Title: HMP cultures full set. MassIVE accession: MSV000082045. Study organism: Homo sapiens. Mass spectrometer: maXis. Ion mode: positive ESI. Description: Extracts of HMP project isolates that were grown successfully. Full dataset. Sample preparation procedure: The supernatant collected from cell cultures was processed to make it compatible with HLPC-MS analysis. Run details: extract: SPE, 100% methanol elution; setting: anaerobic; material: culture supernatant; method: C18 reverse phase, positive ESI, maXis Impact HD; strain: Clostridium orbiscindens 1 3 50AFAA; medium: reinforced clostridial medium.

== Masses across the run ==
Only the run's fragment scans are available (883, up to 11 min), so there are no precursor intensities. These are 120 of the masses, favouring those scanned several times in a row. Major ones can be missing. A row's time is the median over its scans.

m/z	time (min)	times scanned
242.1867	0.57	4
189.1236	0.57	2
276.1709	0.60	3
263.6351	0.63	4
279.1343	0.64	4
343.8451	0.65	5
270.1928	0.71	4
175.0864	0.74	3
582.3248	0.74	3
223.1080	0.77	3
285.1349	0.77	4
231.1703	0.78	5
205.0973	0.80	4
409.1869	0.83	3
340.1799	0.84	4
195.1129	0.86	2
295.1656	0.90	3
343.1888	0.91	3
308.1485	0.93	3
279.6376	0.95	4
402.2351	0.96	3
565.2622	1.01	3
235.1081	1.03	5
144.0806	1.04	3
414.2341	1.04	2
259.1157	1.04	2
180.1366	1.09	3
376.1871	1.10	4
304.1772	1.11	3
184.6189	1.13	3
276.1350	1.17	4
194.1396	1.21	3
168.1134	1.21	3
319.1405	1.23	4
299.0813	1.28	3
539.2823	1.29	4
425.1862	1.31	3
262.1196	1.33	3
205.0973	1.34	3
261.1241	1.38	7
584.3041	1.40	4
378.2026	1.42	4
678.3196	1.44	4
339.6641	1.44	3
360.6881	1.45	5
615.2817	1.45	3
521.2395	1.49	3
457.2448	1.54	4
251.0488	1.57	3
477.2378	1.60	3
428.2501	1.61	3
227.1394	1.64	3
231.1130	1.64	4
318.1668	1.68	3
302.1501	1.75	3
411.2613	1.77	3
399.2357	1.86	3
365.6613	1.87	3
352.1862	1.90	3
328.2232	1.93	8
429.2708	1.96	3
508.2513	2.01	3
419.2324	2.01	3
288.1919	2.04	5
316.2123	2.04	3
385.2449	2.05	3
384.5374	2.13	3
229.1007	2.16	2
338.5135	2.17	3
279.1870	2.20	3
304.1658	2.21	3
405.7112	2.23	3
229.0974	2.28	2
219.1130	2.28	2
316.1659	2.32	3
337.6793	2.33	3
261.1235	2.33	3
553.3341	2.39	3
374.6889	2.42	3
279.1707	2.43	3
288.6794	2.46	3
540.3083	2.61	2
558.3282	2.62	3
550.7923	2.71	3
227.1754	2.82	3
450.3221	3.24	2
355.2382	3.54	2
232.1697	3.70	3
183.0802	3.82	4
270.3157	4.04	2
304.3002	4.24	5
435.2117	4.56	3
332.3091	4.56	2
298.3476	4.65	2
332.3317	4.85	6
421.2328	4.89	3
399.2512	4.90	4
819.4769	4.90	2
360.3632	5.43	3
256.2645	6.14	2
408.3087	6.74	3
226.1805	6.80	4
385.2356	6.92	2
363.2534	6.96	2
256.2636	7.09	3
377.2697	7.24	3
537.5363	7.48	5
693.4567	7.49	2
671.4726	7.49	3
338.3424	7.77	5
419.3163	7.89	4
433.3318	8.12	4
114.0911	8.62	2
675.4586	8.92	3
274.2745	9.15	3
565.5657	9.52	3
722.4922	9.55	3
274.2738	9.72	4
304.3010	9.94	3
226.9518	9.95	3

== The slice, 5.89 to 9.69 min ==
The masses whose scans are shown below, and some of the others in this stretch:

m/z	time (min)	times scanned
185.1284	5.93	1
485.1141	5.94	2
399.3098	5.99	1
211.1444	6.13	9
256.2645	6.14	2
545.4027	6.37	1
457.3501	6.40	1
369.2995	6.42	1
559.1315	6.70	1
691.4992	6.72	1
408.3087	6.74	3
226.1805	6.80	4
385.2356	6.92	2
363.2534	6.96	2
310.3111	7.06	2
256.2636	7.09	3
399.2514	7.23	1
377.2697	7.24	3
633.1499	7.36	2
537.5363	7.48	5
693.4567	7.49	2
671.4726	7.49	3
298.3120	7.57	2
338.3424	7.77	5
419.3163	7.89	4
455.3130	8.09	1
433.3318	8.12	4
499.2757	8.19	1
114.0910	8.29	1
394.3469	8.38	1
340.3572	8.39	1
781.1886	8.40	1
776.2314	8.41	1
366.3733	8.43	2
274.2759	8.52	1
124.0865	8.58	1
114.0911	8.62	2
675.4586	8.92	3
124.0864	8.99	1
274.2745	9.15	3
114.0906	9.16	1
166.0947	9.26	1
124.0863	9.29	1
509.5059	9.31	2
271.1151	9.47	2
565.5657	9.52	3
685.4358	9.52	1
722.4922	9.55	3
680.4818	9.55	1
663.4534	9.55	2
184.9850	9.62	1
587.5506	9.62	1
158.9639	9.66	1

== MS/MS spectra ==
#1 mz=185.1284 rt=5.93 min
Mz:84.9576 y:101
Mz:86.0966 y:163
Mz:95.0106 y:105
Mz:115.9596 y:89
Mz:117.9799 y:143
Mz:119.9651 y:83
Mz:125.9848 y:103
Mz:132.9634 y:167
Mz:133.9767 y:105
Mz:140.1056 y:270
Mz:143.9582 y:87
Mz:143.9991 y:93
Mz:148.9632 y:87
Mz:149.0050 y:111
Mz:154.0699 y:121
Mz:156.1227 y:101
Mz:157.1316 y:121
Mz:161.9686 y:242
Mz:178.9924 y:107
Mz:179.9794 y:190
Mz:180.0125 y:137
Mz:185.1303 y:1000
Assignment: Losses from the precursor: CO to 157.1316, CH3NO to 140.1056. Small ions: 86.0966 C5H12N+. Formula: undetermined. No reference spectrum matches.

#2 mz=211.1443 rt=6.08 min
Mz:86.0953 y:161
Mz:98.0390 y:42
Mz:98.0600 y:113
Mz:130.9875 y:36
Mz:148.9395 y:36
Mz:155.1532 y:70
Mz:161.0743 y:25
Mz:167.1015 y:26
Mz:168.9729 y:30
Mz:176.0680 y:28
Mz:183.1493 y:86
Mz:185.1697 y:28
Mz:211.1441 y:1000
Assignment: Composition C11H19N2O2+; not identified further. Estimated probability 0.99.
Assigned peaks:
211.1441 precursor
183.1493 C10H19N2O+ (CO lost)
155.1532 C9H19N2+ (C2O2 lost)
98.0600 C5H8NO+ (C6H11NO lost)
86.0953 C5H12N+ (C6H7NO2 lost)
Ranked candidates for C11H18N2O2 [M+H]+:
Cyclo(proline-leucine), CC(C)CC1NC(=O)C2CCCN2C1=O: 0.09
CCCCC1NC(=O)C2CCCN2C1=O: 0.04
none of these: 0.87

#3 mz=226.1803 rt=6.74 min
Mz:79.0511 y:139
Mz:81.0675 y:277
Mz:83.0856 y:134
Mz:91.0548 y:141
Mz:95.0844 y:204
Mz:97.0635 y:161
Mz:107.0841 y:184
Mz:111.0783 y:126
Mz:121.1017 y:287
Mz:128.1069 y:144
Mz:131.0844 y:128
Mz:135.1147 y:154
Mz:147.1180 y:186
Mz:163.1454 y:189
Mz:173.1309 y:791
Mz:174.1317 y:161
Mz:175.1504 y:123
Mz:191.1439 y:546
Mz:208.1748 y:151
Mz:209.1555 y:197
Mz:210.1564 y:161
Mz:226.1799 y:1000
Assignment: Composition C13H24NO2+; not identified further.

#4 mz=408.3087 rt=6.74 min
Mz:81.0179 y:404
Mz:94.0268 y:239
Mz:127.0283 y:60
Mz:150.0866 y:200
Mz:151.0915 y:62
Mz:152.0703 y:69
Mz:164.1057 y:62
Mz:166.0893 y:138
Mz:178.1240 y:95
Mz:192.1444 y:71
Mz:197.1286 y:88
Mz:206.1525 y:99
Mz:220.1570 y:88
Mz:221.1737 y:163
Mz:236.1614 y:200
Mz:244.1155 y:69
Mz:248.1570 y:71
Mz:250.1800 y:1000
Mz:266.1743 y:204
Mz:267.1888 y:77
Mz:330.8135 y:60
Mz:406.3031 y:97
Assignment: Small ions: 152.0703 C8H10NO2+. Formula: undetermined. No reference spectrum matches.

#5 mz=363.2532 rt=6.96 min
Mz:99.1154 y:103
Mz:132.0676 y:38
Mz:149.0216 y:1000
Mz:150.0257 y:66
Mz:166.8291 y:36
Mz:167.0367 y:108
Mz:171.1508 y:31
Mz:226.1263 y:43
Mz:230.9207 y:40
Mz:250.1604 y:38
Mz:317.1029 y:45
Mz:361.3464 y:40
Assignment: Ion formula probably C22H35O4+. This scan alone may not settle the call. Some main peaks are unassigned, so the spectrum may be mixed.

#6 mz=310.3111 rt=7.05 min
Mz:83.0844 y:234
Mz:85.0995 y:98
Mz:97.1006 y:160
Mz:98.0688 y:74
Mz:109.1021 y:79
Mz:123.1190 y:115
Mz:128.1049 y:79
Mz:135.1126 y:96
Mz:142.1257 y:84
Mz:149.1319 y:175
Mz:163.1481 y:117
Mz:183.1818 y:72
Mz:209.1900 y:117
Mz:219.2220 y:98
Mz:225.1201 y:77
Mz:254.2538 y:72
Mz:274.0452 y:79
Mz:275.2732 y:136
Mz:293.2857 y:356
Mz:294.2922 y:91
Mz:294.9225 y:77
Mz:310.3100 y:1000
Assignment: Composition C20H40NO+; not identified further.

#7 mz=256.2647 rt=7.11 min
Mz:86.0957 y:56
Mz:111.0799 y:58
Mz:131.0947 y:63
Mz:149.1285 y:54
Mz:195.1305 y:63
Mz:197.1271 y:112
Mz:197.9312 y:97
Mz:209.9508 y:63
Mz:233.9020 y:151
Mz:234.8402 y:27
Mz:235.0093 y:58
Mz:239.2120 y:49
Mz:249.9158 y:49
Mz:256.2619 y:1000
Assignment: Ion formula probably C16H34NO+. This scan alone may not settle the call.

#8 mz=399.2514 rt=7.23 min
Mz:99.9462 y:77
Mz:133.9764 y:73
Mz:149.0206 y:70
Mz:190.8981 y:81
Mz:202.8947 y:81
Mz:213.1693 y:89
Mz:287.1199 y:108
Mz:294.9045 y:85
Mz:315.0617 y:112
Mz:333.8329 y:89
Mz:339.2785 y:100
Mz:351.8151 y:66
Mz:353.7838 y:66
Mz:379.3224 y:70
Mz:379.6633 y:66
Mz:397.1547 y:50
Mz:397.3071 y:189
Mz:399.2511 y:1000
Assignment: Ion formula probably C23H36NaO4+. Another ion of the same compound would help confirm this.

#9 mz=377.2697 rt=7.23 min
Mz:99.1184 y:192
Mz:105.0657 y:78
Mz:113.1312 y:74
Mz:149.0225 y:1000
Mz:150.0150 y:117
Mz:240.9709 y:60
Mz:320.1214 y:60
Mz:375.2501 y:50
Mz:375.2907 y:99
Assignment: Ion formula probably C23H37O4+. This scan alone may not settle the call. Estimated probability 0.80.
Assigned peaks:
149.0225 C8H5O3+
113.1312 C8H17+

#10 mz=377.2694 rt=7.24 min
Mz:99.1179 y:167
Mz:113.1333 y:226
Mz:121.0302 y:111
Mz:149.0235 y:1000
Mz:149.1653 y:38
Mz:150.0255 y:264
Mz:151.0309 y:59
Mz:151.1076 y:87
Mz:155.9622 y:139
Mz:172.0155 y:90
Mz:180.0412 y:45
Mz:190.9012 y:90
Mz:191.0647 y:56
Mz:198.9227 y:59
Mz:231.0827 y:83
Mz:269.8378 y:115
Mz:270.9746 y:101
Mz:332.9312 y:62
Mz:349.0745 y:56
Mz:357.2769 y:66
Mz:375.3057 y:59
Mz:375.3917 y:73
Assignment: Likely formula C23H36O4 ([M+H]+, ion C23H37O4+).

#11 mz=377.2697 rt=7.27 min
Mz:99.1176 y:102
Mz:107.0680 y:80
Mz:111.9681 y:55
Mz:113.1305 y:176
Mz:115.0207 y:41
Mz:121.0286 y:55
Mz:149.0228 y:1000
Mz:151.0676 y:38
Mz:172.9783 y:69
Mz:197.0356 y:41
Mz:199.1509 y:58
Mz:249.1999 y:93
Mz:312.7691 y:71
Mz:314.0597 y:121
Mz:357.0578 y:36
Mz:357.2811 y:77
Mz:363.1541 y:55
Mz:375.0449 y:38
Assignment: Ion formula probably C23H37O4+. Estimated probability 0.81.
Assigned peaks:
149.0228 C8H5O3+
121.0286 C7H5O2+

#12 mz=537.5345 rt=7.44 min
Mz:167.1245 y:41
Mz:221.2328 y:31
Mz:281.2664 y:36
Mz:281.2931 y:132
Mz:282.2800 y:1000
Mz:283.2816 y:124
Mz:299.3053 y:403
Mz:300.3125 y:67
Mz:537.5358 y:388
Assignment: Composition C34H69N2O2+; not identified further. This scan alone may not settle the call.

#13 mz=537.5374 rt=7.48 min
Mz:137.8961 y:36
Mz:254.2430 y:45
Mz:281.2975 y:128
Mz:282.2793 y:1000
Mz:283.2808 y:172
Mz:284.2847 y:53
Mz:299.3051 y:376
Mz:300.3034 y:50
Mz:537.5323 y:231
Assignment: Composition C34H69N2O2+; not identified further. This scan alone may not settle the call.

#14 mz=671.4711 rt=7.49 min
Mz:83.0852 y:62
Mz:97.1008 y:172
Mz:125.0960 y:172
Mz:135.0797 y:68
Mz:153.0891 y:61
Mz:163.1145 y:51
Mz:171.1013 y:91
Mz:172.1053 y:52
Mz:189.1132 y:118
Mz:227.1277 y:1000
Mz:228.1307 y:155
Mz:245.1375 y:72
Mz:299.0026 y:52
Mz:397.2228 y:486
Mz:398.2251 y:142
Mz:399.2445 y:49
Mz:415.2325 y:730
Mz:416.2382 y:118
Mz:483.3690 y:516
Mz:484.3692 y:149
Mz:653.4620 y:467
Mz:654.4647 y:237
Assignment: Ion formula probably C37H67O10+.
Assigned peaks:
653.4620 C37H65O9+ (H2O lost)
415.2325 C21H35O8+
245.1375 C12H21O5+
227.1277 C12H19O4+
171.1013 C9H15O3+
135.0797 C9H11O+
125.0960 C8H13O+
97.1008 C7H13+
83.0852 C6H11+

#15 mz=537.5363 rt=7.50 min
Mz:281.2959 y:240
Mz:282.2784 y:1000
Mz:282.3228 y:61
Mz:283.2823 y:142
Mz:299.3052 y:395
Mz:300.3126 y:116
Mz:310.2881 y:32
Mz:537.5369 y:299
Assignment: [M+H]+ of C34H68N2O2; a weak lead is N-[2-(hexadecanoylamino)ethyl]hexadecanamide, CCCCCCCCCCCCCCCC(=O)NCCNC(=O)CCCCCCCCCCCCCCC or something close to it. This scan alone may not settle the call. Estimated probability 0.63.
Assigned peaks:
537.5369 precursor
299.3052 C18H39N2O+
282.2784 C18H36NO+

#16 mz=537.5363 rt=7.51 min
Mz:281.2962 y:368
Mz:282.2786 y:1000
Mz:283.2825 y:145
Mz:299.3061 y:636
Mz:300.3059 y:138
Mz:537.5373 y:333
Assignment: Composition C34H69N2O2+; not identified further. This scan alone may not settle the call.

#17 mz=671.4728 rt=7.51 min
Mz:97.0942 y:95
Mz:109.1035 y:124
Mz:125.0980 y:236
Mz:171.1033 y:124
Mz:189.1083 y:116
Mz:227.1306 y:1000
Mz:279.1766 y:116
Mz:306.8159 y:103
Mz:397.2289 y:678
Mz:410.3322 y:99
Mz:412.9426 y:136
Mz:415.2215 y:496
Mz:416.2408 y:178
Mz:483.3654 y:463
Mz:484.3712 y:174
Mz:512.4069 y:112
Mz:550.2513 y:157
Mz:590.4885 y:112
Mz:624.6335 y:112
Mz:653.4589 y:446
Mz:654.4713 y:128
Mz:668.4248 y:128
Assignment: Composition C37H67O10+; not identified further. This scan alone may not settle the call. Some main peaks are unassigned, so the spectrum may be mixed.

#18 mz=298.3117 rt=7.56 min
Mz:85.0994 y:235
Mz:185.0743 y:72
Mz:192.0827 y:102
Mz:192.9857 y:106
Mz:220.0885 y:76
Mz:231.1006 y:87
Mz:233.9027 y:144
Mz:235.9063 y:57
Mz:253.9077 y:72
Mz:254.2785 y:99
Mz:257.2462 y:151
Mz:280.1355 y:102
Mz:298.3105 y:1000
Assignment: Ion formula probably C19H40NO+. This scan alone may not settle the call.

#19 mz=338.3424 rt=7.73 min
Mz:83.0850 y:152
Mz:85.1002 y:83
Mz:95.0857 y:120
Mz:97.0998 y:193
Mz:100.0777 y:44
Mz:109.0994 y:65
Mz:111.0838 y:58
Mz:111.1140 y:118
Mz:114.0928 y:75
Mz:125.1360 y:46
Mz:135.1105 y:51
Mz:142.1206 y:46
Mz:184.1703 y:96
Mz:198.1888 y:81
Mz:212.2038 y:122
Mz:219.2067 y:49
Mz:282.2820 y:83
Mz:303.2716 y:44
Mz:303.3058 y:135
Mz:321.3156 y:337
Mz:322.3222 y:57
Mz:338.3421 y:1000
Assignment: Composition C22H44NO+; not identified further.

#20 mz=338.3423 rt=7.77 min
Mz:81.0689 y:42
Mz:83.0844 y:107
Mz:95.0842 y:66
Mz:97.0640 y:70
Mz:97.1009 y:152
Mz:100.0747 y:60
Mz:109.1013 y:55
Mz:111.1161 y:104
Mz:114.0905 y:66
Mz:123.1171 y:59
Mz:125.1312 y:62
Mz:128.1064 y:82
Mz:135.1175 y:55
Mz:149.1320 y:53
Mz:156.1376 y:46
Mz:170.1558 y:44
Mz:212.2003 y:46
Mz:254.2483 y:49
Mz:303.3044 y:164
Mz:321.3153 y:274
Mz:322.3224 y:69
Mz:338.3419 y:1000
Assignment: A weak lead: FA 22:1 amide, C22H43NO, [M+H]+. Estimated probability 0.50.
Assigned peaks:
338.3419 precursor
303.3044 C22H39+ (H2O + NH3 lost)
212.2003 C13H26NO+ (C9H18 lost)
156.1376 C9H18NO+ (C13H26 lost)
149.1320 C11H17+
128.1064 C7H14NO+
125.1312 C9H17+
123.1171 C9H15+
114.0905 C6H12NO+
111.1161 C8H15+
109.1013 C8H13+
100.0747 C5H10NO+
97.1009 C7H13+
97.0640 C6H9O+
95.0842 C7H11+
83.0844 C6H11+
81.0689 C6H9+

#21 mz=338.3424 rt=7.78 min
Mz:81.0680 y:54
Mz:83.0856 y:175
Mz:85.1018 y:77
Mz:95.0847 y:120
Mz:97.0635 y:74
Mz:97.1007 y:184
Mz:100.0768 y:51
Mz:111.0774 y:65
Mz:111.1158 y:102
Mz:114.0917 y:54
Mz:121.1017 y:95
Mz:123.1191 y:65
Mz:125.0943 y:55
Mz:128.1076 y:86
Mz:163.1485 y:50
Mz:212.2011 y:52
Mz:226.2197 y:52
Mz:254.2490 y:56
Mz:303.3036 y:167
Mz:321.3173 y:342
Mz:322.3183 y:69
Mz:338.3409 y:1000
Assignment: Composition C22H44NO+; not identified further. This scan alone may not settle the call.

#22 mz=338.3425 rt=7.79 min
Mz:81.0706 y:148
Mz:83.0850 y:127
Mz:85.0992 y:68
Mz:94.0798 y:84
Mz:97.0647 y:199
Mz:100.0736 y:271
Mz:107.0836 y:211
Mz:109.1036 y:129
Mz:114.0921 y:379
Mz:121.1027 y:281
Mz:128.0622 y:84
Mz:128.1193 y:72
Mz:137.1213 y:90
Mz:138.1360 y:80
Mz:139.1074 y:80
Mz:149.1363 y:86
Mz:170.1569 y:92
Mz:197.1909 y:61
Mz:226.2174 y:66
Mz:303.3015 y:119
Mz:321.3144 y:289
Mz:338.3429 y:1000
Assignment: Losses from the precursor: NH3 to 321.3144. Small ions: 97.0647 C6H9O+, 83.0850 C6H11+. Formula: undetermined. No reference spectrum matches.

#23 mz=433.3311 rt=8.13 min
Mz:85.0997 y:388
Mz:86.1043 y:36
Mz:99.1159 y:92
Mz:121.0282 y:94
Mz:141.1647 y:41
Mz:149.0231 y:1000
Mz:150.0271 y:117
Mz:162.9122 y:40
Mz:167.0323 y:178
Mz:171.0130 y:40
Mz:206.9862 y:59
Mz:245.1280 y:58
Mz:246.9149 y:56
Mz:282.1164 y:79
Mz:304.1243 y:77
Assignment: Composition C27H45O4+; not identified further. Estimated probability 1.00.
Assigned peaks:
167.0323 C8H7O4+
149.0231 C8H5O3+
121.0282 C7H5O2+
99.1159 C7H15+

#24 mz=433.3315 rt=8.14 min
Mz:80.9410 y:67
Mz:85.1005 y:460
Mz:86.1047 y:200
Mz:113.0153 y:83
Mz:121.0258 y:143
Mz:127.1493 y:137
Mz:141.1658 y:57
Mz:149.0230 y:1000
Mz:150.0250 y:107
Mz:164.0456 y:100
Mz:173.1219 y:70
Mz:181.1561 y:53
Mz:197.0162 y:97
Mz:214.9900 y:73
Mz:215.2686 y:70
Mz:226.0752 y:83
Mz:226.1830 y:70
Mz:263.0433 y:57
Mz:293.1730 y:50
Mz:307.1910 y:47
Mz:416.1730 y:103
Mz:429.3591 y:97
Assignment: Likely formula C27H44O4 ([M+H]+, ion C27H45O4+). Estimated probability 0.71.
Assigned peaks:
293.1730 C17H25O4+ (C10H20 lost)
164.0456 C9H8O3+•
149.0230 C8H5O3+
85.1005 C6H13+

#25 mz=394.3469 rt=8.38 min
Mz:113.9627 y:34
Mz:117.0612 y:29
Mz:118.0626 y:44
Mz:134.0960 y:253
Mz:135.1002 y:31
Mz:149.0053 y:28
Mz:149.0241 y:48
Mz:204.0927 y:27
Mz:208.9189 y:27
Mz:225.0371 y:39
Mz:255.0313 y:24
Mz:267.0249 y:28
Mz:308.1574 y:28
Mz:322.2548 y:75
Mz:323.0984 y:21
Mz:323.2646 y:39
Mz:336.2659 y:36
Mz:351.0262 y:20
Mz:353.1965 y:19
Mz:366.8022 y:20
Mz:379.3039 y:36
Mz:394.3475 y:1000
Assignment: [M+H]+ of C28H43N, probably DODPA, CC(C)(C)CC(C)(C)c1ccc(Nc2ccc(C(C)(C)CC(C)(C)C)cc2)cc1.

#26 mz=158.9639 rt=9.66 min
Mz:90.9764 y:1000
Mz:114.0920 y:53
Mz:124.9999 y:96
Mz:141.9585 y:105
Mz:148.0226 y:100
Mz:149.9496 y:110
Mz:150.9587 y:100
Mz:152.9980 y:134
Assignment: Likely salt cluster ion. Estimated probability 0.65.

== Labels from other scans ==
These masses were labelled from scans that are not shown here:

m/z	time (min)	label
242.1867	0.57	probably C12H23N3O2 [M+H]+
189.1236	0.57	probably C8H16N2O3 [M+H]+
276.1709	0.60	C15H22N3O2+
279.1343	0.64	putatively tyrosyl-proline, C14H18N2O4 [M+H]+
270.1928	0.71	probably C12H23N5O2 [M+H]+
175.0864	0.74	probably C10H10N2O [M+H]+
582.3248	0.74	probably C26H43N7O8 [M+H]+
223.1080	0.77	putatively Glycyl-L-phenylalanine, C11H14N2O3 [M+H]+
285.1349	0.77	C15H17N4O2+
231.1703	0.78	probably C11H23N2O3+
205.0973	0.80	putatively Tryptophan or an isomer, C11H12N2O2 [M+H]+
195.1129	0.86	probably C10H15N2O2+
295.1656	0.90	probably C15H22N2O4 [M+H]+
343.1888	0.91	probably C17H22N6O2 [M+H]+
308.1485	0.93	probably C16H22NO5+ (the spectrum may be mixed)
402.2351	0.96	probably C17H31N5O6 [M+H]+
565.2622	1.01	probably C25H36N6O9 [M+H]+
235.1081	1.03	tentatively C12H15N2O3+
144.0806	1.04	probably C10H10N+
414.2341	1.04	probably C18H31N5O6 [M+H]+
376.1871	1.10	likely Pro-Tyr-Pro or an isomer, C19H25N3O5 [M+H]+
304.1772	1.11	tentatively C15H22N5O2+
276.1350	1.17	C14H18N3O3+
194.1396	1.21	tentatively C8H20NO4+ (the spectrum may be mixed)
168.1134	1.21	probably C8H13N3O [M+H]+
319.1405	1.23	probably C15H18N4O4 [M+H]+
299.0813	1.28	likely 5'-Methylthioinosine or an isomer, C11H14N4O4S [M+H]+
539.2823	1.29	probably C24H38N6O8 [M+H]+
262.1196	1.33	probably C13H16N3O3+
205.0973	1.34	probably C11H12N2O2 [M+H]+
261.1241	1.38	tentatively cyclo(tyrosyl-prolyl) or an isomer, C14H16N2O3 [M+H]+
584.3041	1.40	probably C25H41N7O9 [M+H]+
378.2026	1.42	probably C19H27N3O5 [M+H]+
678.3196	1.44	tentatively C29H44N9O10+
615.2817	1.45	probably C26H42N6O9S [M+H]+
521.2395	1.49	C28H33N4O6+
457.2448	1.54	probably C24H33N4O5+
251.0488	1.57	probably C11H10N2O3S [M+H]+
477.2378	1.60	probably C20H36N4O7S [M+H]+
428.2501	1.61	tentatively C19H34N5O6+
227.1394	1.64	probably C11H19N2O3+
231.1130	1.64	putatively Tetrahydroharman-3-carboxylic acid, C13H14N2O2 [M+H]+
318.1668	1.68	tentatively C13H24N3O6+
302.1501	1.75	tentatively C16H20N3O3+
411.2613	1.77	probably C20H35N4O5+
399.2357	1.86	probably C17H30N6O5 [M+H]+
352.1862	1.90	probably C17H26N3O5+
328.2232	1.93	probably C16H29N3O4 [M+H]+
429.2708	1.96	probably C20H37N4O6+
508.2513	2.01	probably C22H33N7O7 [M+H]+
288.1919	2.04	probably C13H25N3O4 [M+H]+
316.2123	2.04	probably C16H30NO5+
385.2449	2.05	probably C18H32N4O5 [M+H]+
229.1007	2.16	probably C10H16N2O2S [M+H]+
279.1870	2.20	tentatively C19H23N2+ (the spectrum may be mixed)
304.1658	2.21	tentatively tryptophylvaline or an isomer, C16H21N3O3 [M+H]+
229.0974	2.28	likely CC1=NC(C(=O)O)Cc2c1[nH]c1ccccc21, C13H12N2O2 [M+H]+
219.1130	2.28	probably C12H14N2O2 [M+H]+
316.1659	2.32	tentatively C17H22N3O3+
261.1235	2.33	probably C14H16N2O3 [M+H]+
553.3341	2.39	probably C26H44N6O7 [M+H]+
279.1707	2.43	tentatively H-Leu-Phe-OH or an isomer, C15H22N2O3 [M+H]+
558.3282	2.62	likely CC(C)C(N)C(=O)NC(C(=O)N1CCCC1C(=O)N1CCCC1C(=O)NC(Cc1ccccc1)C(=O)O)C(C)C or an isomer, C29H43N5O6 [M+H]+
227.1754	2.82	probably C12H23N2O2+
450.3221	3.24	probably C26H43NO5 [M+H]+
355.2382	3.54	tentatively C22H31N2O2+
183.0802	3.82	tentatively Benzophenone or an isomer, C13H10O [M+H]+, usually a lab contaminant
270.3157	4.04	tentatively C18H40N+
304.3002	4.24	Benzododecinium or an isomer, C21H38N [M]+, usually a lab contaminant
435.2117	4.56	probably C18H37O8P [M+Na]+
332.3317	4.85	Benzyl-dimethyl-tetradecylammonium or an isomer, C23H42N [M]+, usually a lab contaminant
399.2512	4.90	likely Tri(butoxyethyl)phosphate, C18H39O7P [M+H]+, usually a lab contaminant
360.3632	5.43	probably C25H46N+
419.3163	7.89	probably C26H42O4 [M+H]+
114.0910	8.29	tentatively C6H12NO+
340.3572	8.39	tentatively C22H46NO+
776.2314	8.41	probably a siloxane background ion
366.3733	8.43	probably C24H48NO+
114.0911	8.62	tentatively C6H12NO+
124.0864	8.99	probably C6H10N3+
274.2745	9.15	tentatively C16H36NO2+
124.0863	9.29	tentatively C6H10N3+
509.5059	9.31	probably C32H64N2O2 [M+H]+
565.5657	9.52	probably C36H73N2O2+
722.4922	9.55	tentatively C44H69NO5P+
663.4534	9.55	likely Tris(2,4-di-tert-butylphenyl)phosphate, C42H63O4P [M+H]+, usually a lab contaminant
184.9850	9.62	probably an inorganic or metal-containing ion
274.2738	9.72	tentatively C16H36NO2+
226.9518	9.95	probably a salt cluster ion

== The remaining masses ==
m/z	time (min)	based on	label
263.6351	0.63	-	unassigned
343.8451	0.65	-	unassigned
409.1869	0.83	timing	probably [2M+H]+ of the molecule that gives 205.0973 (putatively Tryptophan or an isomer)
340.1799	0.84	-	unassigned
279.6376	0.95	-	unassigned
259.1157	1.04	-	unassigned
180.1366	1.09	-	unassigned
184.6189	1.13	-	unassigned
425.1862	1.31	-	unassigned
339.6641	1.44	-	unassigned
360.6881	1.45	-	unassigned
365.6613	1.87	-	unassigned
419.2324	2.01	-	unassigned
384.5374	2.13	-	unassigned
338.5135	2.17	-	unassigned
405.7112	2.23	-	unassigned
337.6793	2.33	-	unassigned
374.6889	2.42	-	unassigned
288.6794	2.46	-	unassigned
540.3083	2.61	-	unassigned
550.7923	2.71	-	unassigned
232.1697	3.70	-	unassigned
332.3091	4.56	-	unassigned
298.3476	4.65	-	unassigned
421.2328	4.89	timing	probably [M+Na]+ of the molecule that gives 399.2512 (likely Tri(butoxyethyl)phosphate), usually a lab contaminant
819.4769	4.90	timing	probably [2M+Na]+ of the molecule that gives 399.2512 (likely Tri(butoxyethyl)phosphate), usually a lab contaminant
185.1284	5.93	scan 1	unassigned
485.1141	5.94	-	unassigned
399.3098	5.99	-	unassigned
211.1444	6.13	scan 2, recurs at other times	C11H19N2O2+ (perhaps background, or a peak's tail)
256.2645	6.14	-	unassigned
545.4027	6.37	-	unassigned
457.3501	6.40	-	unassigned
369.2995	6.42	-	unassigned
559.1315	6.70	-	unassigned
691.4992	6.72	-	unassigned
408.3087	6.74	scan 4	unassigned
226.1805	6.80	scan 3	probably C13H24NO2+
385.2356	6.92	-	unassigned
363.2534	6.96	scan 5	tentatively C22H35O4+ (the spectrum may be mixed)
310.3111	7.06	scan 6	probably C20H40NO+
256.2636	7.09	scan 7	tentatively C16H34NO+
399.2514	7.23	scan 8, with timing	probably [M+Na]+ of the molecule that gives 377.2697 (C23H36O4)
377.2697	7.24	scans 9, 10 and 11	probably C23H36O4 [M+H]+
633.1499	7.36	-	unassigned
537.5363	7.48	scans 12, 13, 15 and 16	tentatively N-[2-(hexadecanoylamino)ethyl]hexadecanamide or an isomer, C34H68N2O2 [M+H]+, usually a lab contaminant
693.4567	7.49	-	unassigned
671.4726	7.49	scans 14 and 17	tentatively C37H67O10+
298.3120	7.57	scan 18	tentatively C19H40NO+
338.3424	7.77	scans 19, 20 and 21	tentatively FA 22:1 amide, C22H43NO [M+H]+, usually a lab contaminant
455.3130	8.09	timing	probably [M+Na]+ of the molecule that gives 433.3318 (C27H44O4)
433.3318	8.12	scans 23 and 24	probably C27H44O4 [M+H]+
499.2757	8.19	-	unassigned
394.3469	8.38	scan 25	likely DODPA, C28H43N [M+H]+, usually a lab contaminant
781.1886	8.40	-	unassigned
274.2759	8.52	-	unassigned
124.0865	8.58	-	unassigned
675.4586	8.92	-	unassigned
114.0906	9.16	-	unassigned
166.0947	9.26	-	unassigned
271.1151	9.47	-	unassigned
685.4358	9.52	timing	probably [M+Na]+ of the molecule that gives 663.4534 (likely Tris(2,4-di-tert-butylphenyl)phosphate), usually a lab contaminant
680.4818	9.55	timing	probably [M+NH4]+ of the molecule that gives 663.4534 (likely Tris(2,4-di-tert-butylphenyl)phosphate), usually a lab contaminant
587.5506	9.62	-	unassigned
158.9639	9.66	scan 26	probably a salt cluster ion
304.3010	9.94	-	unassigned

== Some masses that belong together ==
- At 0.80 min, 2 masses probably come from one molecule, putatively Tryptophan or an isomer (C11H12N2O2): 205.0973 [M+H]+ and 409.1869 [2M+H]+.
- At 4.90 min, 3 masses probably come from one molecule, likely Tri(butoxyethyl)phosphate (C18H39O7P), usually a lab contaminant: 399.2512 [M+H]+, 421.2328 [M+Na]+ and 819.4769 [2M+Na]+.
- At 7.24 min, 2 masses probably come from one molecule, C23H36O4: 377.2697 [M+H]+ and 399.2514 [M+Na]+.
- At 8.12 min, 2 masses probably come from one molecule, C27H44O4: 433.3318 [M+H]+ and 455.3130 [M+Na]+.
- At 9.55 min, 3 masses probably come from one molecule, likely Tris(2,4-di-tert-butylphenyl)phosphate (C42H63O4P), usually a lab contaminant: 663.4534 [M+H]+, 685.4358 [M+Na]+ and 680.4818 [M+NH4]+.